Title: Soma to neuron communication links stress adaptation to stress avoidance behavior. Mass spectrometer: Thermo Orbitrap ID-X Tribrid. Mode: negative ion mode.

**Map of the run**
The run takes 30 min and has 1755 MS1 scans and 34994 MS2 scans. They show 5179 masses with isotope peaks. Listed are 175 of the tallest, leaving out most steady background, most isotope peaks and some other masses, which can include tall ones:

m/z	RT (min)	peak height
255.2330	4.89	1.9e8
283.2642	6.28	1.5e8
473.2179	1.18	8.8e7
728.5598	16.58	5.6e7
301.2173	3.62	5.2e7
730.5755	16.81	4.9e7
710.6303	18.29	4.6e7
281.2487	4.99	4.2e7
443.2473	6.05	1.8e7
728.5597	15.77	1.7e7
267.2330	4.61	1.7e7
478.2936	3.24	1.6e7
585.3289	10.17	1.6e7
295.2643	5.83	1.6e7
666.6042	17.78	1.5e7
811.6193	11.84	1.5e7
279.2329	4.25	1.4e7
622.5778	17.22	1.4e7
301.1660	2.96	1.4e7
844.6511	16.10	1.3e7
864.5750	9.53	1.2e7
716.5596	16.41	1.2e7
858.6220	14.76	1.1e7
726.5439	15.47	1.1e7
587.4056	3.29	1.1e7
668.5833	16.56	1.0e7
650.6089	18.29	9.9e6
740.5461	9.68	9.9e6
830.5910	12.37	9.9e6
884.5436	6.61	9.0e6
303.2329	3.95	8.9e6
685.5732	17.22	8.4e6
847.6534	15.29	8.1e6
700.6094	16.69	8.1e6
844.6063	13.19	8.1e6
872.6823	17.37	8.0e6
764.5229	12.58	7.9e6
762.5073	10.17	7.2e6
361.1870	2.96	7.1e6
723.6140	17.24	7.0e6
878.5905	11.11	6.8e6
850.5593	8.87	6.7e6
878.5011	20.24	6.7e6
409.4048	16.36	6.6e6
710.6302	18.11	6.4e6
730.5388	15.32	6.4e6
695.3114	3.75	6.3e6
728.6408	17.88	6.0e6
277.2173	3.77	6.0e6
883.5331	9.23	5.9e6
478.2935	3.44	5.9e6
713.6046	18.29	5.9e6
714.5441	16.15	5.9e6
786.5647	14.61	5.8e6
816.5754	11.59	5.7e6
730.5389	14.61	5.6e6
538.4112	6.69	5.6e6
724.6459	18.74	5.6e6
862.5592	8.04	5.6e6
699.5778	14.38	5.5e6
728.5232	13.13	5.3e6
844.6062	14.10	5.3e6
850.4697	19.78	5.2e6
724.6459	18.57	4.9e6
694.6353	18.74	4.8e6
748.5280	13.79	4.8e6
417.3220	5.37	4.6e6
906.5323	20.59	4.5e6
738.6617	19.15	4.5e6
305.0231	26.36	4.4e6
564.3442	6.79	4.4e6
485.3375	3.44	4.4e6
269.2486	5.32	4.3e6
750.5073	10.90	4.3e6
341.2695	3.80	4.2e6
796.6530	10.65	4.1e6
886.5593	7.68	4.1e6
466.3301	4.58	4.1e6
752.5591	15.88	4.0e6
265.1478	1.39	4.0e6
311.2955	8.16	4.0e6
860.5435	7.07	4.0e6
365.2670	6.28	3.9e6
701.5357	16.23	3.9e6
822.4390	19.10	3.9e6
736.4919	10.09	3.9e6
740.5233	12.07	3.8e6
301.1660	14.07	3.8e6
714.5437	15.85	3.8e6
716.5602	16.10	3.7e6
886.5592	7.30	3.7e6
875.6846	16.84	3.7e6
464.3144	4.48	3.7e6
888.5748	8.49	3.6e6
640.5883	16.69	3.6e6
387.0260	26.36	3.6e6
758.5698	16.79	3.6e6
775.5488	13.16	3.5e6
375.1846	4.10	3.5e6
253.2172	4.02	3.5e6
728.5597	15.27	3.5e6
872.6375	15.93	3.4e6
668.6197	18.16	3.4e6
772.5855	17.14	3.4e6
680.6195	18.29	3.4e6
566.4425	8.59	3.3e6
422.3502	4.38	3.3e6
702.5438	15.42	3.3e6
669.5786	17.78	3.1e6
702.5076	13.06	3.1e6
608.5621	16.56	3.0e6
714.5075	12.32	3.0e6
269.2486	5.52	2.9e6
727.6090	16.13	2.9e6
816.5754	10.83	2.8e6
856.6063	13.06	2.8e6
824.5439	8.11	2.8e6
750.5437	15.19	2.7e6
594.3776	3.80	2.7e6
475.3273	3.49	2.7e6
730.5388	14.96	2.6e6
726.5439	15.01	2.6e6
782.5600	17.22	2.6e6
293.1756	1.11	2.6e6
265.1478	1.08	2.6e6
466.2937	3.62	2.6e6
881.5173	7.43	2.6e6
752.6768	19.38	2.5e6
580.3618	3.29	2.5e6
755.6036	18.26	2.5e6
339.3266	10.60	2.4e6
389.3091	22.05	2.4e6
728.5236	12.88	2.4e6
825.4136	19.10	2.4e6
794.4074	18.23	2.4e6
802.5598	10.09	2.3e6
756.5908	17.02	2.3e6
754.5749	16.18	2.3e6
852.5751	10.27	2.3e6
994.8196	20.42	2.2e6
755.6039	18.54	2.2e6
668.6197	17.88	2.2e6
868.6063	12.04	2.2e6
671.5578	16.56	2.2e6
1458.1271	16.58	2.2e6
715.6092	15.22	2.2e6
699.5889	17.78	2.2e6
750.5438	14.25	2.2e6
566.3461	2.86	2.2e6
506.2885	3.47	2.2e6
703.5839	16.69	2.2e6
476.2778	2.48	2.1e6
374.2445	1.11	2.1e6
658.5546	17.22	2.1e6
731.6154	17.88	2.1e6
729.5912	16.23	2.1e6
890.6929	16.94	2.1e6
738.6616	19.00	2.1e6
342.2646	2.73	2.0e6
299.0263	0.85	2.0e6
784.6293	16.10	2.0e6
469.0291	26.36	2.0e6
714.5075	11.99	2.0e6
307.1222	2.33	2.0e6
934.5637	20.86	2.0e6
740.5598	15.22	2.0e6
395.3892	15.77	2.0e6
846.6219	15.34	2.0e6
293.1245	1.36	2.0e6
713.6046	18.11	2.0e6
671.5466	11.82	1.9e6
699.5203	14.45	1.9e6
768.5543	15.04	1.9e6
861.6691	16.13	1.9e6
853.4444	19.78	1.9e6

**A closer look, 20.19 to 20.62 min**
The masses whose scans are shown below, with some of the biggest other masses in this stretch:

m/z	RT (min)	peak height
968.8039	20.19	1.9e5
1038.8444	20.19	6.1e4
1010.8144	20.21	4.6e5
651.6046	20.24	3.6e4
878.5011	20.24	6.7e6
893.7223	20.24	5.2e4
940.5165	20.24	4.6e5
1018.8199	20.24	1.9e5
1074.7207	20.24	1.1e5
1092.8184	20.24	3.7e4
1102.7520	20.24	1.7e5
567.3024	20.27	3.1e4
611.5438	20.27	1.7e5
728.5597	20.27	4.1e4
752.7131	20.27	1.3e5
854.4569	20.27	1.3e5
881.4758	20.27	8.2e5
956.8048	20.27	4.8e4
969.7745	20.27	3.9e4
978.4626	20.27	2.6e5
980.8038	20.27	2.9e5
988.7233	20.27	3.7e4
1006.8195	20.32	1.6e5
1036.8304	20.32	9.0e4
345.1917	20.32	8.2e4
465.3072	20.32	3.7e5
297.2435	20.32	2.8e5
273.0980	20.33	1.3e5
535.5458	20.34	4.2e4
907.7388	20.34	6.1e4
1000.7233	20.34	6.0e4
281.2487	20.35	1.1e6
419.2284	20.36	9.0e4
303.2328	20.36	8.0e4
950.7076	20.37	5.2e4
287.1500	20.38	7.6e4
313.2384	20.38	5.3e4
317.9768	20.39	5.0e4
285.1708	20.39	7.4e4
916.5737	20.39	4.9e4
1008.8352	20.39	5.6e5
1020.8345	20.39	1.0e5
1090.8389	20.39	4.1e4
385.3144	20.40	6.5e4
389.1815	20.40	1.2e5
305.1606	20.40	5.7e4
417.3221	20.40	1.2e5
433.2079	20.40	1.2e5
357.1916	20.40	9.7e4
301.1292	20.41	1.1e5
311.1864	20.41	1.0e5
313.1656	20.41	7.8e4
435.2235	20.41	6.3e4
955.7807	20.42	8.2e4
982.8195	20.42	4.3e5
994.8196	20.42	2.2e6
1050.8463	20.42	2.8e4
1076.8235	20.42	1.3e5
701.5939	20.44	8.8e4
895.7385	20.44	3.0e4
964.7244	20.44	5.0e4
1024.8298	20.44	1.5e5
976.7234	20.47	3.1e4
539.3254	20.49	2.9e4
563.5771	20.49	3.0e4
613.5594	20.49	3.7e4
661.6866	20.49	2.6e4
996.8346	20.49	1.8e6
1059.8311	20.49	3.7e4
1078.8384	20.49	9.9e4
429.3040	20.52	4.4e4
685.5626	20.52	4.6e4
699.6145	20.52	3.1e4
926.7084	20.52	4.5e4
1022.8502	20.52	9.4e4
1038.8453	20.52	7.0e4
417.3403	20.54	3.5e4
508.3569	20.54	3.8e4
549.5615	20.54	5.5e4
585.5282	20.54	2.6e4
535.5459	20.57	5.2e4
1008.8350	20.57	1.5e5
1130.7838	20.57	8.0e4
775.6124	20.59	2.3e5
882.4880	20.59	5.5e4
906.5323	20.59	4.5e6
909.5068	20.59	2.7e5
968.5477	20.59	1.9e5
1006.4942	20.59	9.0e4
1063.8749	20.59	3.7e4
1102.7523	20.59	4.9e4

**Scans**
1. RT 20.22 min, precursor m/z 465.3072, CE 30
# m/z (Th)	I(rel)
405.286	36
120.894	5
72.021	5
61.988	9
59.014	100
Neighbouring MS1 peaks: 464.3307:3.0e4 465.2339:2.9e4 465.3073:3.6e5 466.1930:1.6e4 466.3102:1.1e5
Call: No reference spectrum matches. Tentative formulas, best first: C23H45O9- 0.27. Mass differences fit C2H4O2 to 405.286.

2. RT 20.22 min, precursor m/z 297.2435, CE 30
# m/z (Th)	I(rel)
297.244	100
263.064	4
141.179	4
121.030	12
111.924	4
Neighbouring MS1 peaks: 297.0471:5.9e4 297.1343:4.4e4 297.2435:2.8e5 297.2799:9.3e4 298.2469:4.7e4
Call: Ion formula C18H33O3-; adduct and structure open. This scan alone may not settle the call. The spectrum may be mixed.

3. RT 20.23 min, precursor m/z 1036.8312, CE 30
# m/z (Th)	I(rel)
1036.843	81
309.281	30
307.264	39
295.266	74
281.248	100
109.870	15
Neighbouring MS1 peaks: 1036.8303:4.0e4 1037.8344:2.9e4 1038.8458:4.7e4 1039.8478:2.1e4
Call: Tentatively CCCCCC=CCC=CCCCCCCCC(=O)OC(COC(=O)CCCCCCCCCCCCCCCCCCC)COP(=O)(O)OCCNC(=O)CCCCCCCCCCCCCCCCC or a related isomer (C61H116NO9P, [M-H]-). Confidence 0.52. Class: Glycerophospholipids. This scan alone may not settle the call.
Ranked candidates for C61H116NO9P [M-H]-: CCCCCC=CCC=CCCCCCCCC(=O)OC(COC(=O)CCCCCCCCCCCCCCCCCCC)COP(=O)(O)OCCNC(=O)CCCCCCCCCCCCCCCCC 23%; CCCCCC=CCC=CCCCCCCCC(=O)OCC(COP(=O)(O)OCCNC(=O)CCCCCCCCCCCCCCCCC)OC(=O)CCCCCCCCCCCCCCCCCCC 7%; something else 70%
Annotated peaks: 1036.843 C61H115NO9P- precursor; 307.264 C20H35O2-; 281.248 C18H33O2-

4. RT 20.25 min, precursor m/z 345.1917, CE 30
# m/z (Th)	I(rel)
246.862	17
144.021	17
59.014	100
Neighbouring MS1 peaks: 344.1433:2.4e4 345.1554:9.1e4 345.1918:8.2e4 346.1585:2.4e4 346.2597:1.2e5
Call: Ion formula C17H29O7-; adduct and structure open. This scan alone may not settle the call. Confidence 0.95. The spectrum may be mixed.
Annotated peaks: 59.014 C2H3O2-

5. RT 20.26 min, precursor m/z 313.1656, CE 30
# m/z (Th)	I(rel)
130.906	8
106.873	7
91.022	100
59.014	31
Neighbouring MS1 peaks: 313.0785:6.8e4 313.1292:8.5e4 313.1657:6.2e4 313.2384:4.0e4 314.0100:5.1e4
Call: Ion formula probably C16H25O6-. Another ion of the same compound would help confirm this. Some main peaks are unassigned, so the spectrum may be mixed. The spectrum may be mixed.

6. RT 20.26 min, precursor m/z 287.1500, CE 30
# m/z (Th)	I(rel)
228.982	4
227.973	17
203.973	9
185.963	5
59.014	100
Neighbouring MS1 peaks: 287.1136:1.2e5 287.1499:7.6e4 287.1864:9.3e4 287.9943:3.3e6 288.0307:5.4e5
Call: Ion formula probably C14H23O6-. Confidence 0.57. The spectrum may be mixed.
Annotated peaks: 59.014 C2H3O2-

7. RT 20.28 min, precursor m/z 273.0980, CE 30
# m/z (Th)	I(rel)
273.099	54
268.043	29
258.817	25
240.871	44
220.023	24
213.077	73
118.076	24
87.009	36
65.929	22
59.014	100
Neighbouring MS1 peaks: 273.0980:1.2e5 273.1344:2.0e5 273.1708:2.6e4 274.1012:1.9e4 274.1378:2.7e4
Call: Ion formula probably C12H17O7-. This scan alone may not settle the call. Confidence 0.88. The spectrum may be mixed.
Annotated peaks: 273.099 C12H17O7- precursor; 213.077 C10H13O5- loss of C2H4O2; 87.009 C3H3O3-; 59.014 C2H3O2-

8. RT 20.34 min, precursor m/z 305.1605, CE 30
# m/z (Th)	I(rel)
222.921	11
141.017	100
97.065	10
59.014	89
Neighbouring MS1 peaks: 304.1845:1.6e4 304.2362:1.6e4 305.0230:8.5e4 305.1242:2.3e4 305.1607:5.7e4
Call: Ion formula probably C14H25O7-. This scan alone may not settle the call. The spectrum may be mixed.

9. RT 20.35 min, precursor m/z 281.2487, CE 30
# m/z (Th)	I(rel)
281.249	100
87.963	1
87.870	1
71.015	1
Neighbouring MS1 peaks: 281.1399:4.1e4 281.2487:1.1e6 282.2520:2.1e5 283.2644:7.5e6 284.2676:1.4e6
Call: Ion formula probably C18H33O2-. This scan alone may not settle the call.

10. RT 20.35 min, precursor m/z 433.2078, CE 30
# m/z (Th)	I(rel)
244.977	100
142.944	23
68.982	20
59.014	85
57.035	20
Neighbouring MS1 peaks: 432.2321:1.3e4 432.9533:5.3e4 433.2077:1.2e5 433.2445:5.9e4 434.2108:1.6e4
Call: Ion formula C20H33O10-; adduct and structure open. This scan alone may not settle the call. Some main peaks are unassigned, so the spectrum may be mixed. The spectrum may be mixed.

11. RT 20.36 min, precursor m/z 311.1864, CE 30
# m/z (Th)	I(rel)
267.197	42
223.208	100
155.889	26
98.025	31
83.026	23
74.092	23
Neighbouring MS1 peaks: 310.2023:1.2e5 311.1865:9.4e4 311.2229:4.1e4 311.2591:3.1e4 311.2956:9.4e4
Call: Ion formula probably C17H27O5-. This scan alone may not settle the call. The spectrum may be mixed.

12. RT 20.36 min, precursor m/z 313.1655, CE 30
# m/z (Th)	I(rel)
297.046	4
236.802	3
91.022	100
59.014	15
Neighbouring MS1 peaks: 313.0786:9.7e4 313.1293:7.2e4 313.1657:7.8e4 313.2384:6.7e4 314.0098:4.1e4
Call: Ion formula probably C16H25O6-. Another ion of the same compound would help confirm this. Some main peaks are unassigned, so the spectrum may be mixed. The spectrum may be mixed.

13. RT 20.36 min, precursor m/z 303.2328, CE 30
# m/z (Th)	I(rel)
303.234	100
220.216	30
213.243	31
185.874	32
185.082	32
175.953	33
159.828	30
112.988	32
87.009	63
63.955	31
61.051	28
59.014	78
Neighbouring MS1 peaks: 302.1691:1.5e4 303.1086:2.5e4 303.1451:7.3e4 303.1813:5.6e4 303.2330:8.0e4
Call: Ion formula probably C20H31O2-. This scan alone may not settle the call. Some main peaks are unassigned, so the spectrum may be mixed. The spectrum may be mixed.

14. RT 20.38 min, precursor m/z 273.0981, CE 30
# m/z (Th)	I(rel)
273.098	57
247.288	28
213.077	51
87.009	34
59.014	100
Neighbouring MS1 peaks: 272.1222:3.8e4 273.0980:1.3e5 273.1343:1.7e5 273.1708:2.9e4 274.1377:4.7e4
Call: Ion formula probably C12H17O7-. Confidence 0.87. The spectrum may be mixed.
Annotated peaks: 273.098 C12H17O7- precursor; 213.077 C10H13O5- loss of C2H4O2; 87.009 C3H3O3-; 59.014 C2H3O2-

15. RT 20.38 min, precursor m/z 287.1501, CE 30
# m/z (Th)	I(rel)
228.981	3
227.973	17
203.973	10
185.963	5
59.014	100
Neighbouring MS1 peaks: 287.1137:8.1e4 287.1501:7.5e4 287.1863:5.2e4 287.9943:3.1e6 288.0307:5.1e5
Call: Ion formula probably C14H23O6-. Confidence 0.57. The spectrum may be mixed.
Annotated peaks: 59.014 C2H3O2-

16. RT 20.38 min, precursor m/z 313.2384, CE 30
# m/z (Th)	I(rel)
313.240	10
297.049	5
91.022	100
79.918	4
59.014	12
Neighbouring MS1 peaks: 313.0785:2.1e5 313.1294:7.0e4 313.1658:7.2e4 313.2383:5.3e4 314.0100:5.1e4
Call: Ion formula probably C18H33O4-. This scan alone may not settle the call. Some main peaks are unassigned, so the spectrum may be mixed. The spectrum may be mixed.

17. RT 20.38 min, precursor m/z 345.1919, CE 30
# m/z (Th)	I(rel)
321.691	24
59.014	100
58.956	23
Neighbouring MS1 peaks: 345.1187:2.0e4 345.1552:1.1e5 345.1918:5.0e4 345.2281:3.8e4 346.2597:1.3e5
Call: Ion formula C17H29O7-; adduct and structure open. This scan alone may not settle the call. Confidence 0.93. The spectrum may be mixed.
Annotated peaks: 59.014 C2H3O2-

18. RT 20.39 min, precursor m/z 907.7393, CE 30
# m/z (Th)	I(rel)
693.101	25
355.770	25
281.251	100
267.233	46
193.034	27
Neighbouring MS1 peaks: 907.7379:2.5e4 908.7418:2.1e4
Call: Ion formula probably C58H99O7-.

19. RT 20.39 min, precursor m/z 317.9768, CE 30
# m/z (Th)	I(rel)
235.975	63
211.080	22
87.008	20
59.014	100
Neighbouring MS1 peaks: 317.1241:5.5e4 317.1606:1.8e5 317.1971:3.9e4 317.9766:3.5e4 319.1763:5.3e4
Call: Probably not a sample metabolite as such: salt cluster ion, C6H11NO8PNaK-. This scan alone may not settle the call. Confidence 0.93. The spectrum may be mixed.

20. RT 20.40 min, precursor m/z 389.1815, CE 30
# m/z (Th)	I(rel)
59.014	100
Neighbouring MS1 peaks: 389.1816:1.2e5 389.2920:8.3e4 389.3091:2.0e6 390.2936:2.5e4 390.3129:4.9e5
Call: Ion formula probably C18H29O9-. Confidence 0.67. The spectrum may be mixed.
Annotated peaks: 59.014 C2H3O2-

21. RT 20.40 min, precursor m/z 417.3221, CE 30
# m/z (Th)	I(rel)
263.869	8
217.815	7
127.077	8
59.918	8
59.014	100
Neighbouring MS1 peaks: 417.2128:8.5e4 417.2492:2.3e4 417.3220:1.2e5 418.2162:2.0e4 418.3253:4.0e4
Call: Ion formula probably C23H45O6-. Confidence 0.90. The spectrum may be mixed.
Annotated peaks: 127.077 C7H11O2-; 59.014 C2H3O2-

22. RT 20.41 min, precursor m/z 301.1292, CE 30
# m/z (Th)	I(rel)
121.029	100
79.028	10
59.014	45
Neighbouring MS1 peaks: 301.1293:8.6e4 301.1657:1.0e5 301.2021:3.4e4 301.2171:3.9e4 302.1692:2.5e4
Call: Ion formula probably C14H21O7-. Confidence 0.85. The spectrum may be mixed.
Annotated peaks: 121.029 C7H5O2-; 59.014 C2H3O2-

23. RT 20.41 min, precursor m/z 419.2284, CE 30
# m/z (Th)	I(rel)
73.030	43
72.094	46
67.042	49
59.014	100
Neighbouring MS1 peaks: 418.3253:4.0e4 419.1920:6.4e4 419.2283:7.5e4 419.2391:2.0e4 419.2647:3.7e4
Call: Ion formula probably C20H35O9-. This scan alone may not settle the call. Confidence 0.77. The spectrum may be mixed.
Annotated peaks: 73.030 C3H5O2-; 59.014 C2H3O2-

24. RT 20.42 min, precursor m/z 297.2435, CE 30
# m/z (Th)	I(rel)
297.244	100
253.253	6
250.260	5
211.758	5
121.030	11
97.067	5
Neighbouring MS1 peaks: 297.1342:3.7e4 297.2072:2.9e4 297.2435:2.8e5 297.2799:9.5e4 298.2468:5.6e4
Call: Ion formula C18H33O3-; adduct and structure open.

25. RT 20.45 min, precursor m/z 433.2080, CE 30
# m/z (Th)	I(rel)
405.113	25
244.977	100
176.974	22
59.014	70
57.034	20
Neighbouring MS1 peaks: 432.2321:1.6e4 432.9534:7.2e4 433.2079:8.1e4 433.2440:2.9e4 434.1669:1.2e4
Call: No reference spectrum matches. Formula: undetermined. The spectrum may be mixed.

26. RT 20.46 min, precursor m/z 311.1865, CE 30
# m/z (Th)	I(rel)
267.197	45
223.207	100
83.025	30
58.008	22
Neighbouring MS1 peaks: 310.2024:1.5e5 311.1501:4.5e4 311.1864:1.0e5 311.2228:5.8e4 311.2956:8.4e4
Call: C17H27O5-; most likely C17H28O5 as [M-H]-. No structure assigned. Confidence 0.72. The spectrum may be mixed.
Ranked candidates for C17H28O5 [M-H]-: COC(C)(C)CCCC(C)CC=C(C(=O)O)C(C)=CC(=O)O 45%; 5-oxo-2-(1-oxododecan-2-yl)oxolane-2-carboxylic acid, CCCCCCCCCCC(C=O)C1(C(=O)O)CCC(=O)O1 5%; something else 50%
Annotated peaks: 267.197 C16H27O3- loss of CO2; 223.207 C15H27O- loss of C2O4

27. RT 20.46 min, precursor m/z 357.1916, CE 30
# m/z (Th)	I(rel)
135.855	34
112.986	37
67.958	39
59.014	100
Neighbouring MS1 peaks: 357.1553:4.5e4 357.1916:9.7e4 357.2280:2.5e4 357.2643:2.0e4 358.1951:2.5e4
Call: Ion formula probably C18H29O7-. Some main peaks are unassigned, so the spectrum may be mixed. The spectrum may be mixed.

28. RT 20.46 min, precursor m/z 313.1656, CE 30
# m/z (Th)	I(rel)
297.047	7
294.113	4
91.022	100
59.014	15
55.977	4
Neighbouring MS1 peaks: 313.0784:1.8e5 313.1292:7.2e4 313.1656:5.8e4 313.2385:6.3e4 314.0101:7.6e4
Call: Ion formula C16H25O6-; adduct and structure open. Another ion of the same compound would help confirm this. Some main peaks are unassigned, so the spectrum may be mixed. The spectrum may be mixed.

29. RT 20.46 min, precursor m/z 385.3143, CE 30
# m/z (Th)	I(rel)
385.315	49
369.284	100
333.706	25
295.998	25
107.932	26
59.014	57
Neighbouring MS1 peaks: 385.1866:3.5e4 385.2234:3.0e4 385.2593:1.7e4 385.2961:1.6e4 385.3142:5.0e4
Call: Ion formula probably C23H45O2S-. This scan alone may not settle the call. Confidence 0.85. The spectrum may be mixed.
Annotated peaks: 385.315 C23H45O2S- precursor; 369.284 C22H41O2S- loss of CH4; 59.014 C2H3O2-

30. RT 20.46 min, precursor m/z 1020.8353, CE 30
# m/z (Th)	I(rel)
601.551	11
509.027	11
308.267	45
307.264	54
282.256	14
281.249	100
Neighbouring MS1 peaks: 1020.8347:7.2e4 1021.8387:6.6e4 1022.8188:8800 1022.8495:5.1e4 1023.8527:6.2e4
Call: Ion formula probably C61H115NO8P-. This scan alone may not settle the call. Confidence 0.86.
Annotated peaks: 307.264 C20H35O2-; 281.249 C18H33O2-

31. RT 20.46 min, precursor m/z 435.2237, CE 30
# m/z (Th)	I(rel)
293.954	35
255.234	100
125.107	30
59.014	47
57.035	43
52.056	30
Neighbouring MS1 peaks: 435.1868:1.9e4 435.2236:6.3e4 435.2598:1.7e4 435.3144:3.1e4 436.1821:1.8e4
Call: Ion formula probably C20H35O10-. Another ion of the same compound would help confirm this. The spectrum may be mixed.

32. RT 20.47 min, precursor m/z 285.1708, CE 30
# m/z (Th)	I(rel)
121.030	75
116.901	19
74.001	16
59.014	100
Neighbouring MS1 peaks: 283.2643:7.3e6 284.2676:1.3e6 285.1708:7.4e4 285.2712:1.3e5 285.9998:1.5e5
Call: Ion formula probably C15H25O5-. Confidence 0.71. The spectrum may be mixed.
Annotated peaks: 121.030 C7H5O2-; 59.014 C2H3O2-

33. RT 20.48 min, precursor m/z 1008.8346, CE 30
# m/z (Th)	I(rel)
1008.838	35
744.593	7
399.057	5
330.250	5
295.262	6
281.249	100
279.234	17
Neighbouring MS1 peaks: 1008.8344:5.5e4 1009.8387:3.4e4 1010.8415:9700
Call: Ion formula probably C60H115NO8P-. Confidence 0.66.
Annotated peaks: 1008.838 C60H115NO8P- precursor; 744.593 C42H83NO7P-; 281.249 C18H33O2-; 279.234 C18H31O2-

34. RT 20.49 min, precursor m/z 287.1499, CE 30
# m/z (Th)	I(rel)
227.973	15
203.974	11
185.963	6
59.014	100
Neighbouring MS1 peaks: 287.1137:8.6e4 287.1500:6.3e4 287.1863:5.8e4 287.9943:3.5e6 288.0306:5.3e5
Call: Ion formula probably C14H23O6-. Confidence 0.57. The spectrum may be mixed.
Annotated peaks: 59.014 C2H3O2-

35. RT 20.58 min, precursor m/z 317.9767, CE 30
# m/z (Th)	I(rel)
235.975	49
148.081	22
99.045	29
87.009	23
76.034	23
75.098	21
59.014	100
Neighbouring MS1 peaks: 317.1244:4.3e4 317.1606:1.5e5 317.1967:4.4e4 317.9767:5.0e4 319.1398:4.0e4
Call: Probably not a sample metabolite as such: salt cluster ion, C6H11NO8PNaK-. This scan alone may not settle the call. Confidence 0.93. The spectrum may be mixed.

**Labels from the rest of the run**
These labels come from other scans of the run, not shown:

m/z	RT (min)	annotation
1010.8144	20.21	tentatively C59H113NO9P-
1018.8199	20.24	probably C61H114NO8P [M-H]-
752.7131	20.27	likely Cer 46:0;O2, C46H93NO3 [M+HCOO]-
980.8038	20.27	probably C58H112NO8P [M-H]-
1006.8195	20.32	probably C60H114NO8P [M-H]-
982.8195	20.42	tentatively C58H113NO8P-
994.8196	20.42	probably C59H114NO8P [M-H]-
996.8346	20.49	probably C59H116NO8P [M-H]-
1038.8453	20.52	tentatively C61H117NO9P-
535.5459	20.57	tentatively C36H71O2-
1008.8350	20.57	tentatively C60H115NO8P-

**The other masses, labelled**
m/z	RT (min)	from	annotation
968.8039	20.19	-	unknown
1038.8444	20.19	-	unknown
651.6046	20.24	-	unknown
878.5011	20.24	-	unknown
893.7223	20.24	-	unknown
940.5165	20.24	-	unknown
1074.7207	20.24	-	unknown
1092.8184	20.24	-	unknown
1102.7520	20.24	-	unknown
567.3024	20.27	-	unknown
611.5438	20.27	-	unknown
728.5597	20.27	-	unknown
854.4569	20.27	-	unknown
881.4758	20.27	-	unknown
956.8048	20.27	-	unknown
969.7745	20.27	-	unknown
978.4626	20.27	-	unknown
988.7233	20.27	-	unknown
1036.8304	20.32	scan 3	tentatively CCCCCC=CCC=CCCCCCCCC(=O)OC(COC(=O)CCCCCCCCCCCCCCCCCCC)COP(=O)(O)OCCNC(=O)CCCCCCCCCCCCCCCCC or an isomer, C61H116NO9P [M-H]-
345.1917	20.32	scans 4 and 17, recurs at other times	probably C17H29O7- (the spectrum may be mixed) (perhaps background, or a peak's tail)
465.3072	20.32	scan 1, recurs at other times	unknown (perhaps background, or a peak's tail)
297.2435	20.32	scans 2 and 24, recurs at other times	probably C18H33O3- (the spectrum may be mixed) (perhaps background, or a peak's tail)
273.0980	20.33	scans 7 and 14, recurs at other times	tentatively C12H17O7- (the spectrum may be mixed) (perhaps background, or a peak's tail)
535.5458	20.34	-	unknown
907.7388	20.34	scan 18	tentatively C58H99O7-
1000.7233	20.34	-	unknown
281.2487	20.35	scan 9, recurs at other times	tentatively C18H33O2- (perhaps background, or a peak's tail)
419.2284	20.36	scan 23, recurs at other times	tentatively C20H35O9- (the spectrum may be mixed) (perhaps background, or a peak's tail)
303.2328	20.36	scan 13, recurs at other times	tentatively C20H31O2- (the spectrum may be mixed) (perhaps background, or a peak's tail)
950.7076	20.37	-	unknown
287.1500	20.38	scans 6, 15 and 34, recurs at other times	tentatively C14H23O6- (the spectrum may be mixed) (perhaps background, or a peak's tail)
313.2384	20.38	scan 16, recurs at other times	tentatively C18H33O4- (the spectrum may be mixed) (perhaps background, or a peak's tail)
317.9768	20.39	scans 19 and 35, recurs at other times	probably a salt cluster ion (perhaps background, or a peak's tail)
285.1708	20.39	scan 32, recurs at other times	tentatively C15H25O5- (the spectrum may be mixed) (perhaps background, or a peak's tail)
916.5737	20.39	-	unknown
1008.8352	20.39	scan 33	tentatively C60H115NO8P-, which with 1090.8389 fits [M-H]- of C60H116NO8P
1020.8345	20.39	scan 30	tentatively C61H115NO8P-
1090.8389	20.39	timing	probably [M-H+CH3COONa]- of the molecule that gives 1008.8352 (tentatively C60H116NO8P)
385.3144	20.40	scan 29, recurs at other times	tentatively C23H45O2S- (the spectrum may be mixed) (perhaps background, or a peak's tail)
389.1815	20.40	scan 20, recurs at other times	tentatively C18H29O9- (the spectrum may be mixed) (perhaps background, or a peak's tail)
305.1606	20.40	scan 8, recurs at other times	tentatively C14H25O7- (the spectrum may be mixed) (perhaps background, or a peak's tail)
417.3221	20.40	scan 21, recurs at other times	tentatively C23H45O6- (the spectrum may be mixed) (perhaps background, or a peak's tail)
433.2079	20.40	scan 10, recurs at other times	probably C20H33O10- (the spectrum may be mixed) (perhaps background, or a peak's tail)
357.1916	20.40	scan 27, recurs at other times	tentatively C18H29O7- (the spectrum may be mixed) (perhaps background, or a peak's tail)
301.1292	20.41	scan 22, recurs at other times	tentatively C14H21O7- (the spectrum may be mixed) (perhaps background, or a peak's tail)
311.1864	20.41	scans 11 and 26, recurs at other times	probably C17H28O5 [M-H]- (the spectrum may be mixed) (perhaps background, or a peak's tail)
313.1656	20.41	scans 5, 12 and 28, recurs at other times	tentatively C16H25O6- (the spectrum may be mixed) (perhaps background, or a peak's tail)
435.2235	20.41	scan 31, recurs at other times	tentatively C20H35O10- (the spectrum may be mixed) (perhaps background, or a peak's tail)
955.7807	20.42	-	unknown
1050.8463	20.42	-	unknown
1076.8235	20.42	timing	probably [M-H+CH3COONa]- of the molecule that gives 994.8196 (C59H114NO8P)
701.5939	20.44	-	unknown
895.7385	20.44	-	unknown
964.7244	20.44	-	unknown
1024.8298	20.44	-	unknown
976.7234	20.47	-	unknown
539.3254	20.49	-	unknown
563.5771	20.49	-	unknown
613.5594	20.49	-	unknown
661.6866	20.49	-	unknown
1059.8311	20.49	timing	probably [M+NO3]- of the molecule that gives 996.8346 (C59H116NO8P)
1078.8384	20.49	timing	probably [M-H+CH3COONa]- of the molecule that gives 996.8346 (C59H116NO8P)
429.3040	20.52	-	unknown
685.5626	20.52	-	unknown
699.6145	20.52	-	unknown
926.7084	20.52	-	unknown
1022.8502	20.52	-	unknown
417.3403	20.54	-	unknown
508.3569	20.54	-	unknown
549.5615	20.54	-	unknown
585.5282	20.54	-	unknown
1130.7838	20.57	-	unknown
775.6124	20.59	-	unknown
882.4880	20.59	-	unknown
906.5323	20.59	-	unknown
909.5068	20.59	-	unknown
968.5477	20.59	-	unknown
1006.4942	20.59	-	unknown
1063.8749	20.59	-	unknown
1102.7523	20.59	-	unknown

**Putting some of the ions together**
- At 20.39 min, 2 masses probably come from one molecule, C60H116NO8P: 1008.8352 [M-H]- and 1090.8389 [M-H+CH3COONa]-.
- At 20.42 min, 2 masses probably come from one molecule, C59H114NO8P: 994.8196 [M-H]- and 1076.8235 [M-H+CH3COONa]-.
- At 20.49 min, 3 masses probably come from one molecule, C59H116NO8P: 996.8346 [M-H]-, 1059.8311 [M+NO3]- and 1078.8384 [M-H+CH3COONa]-.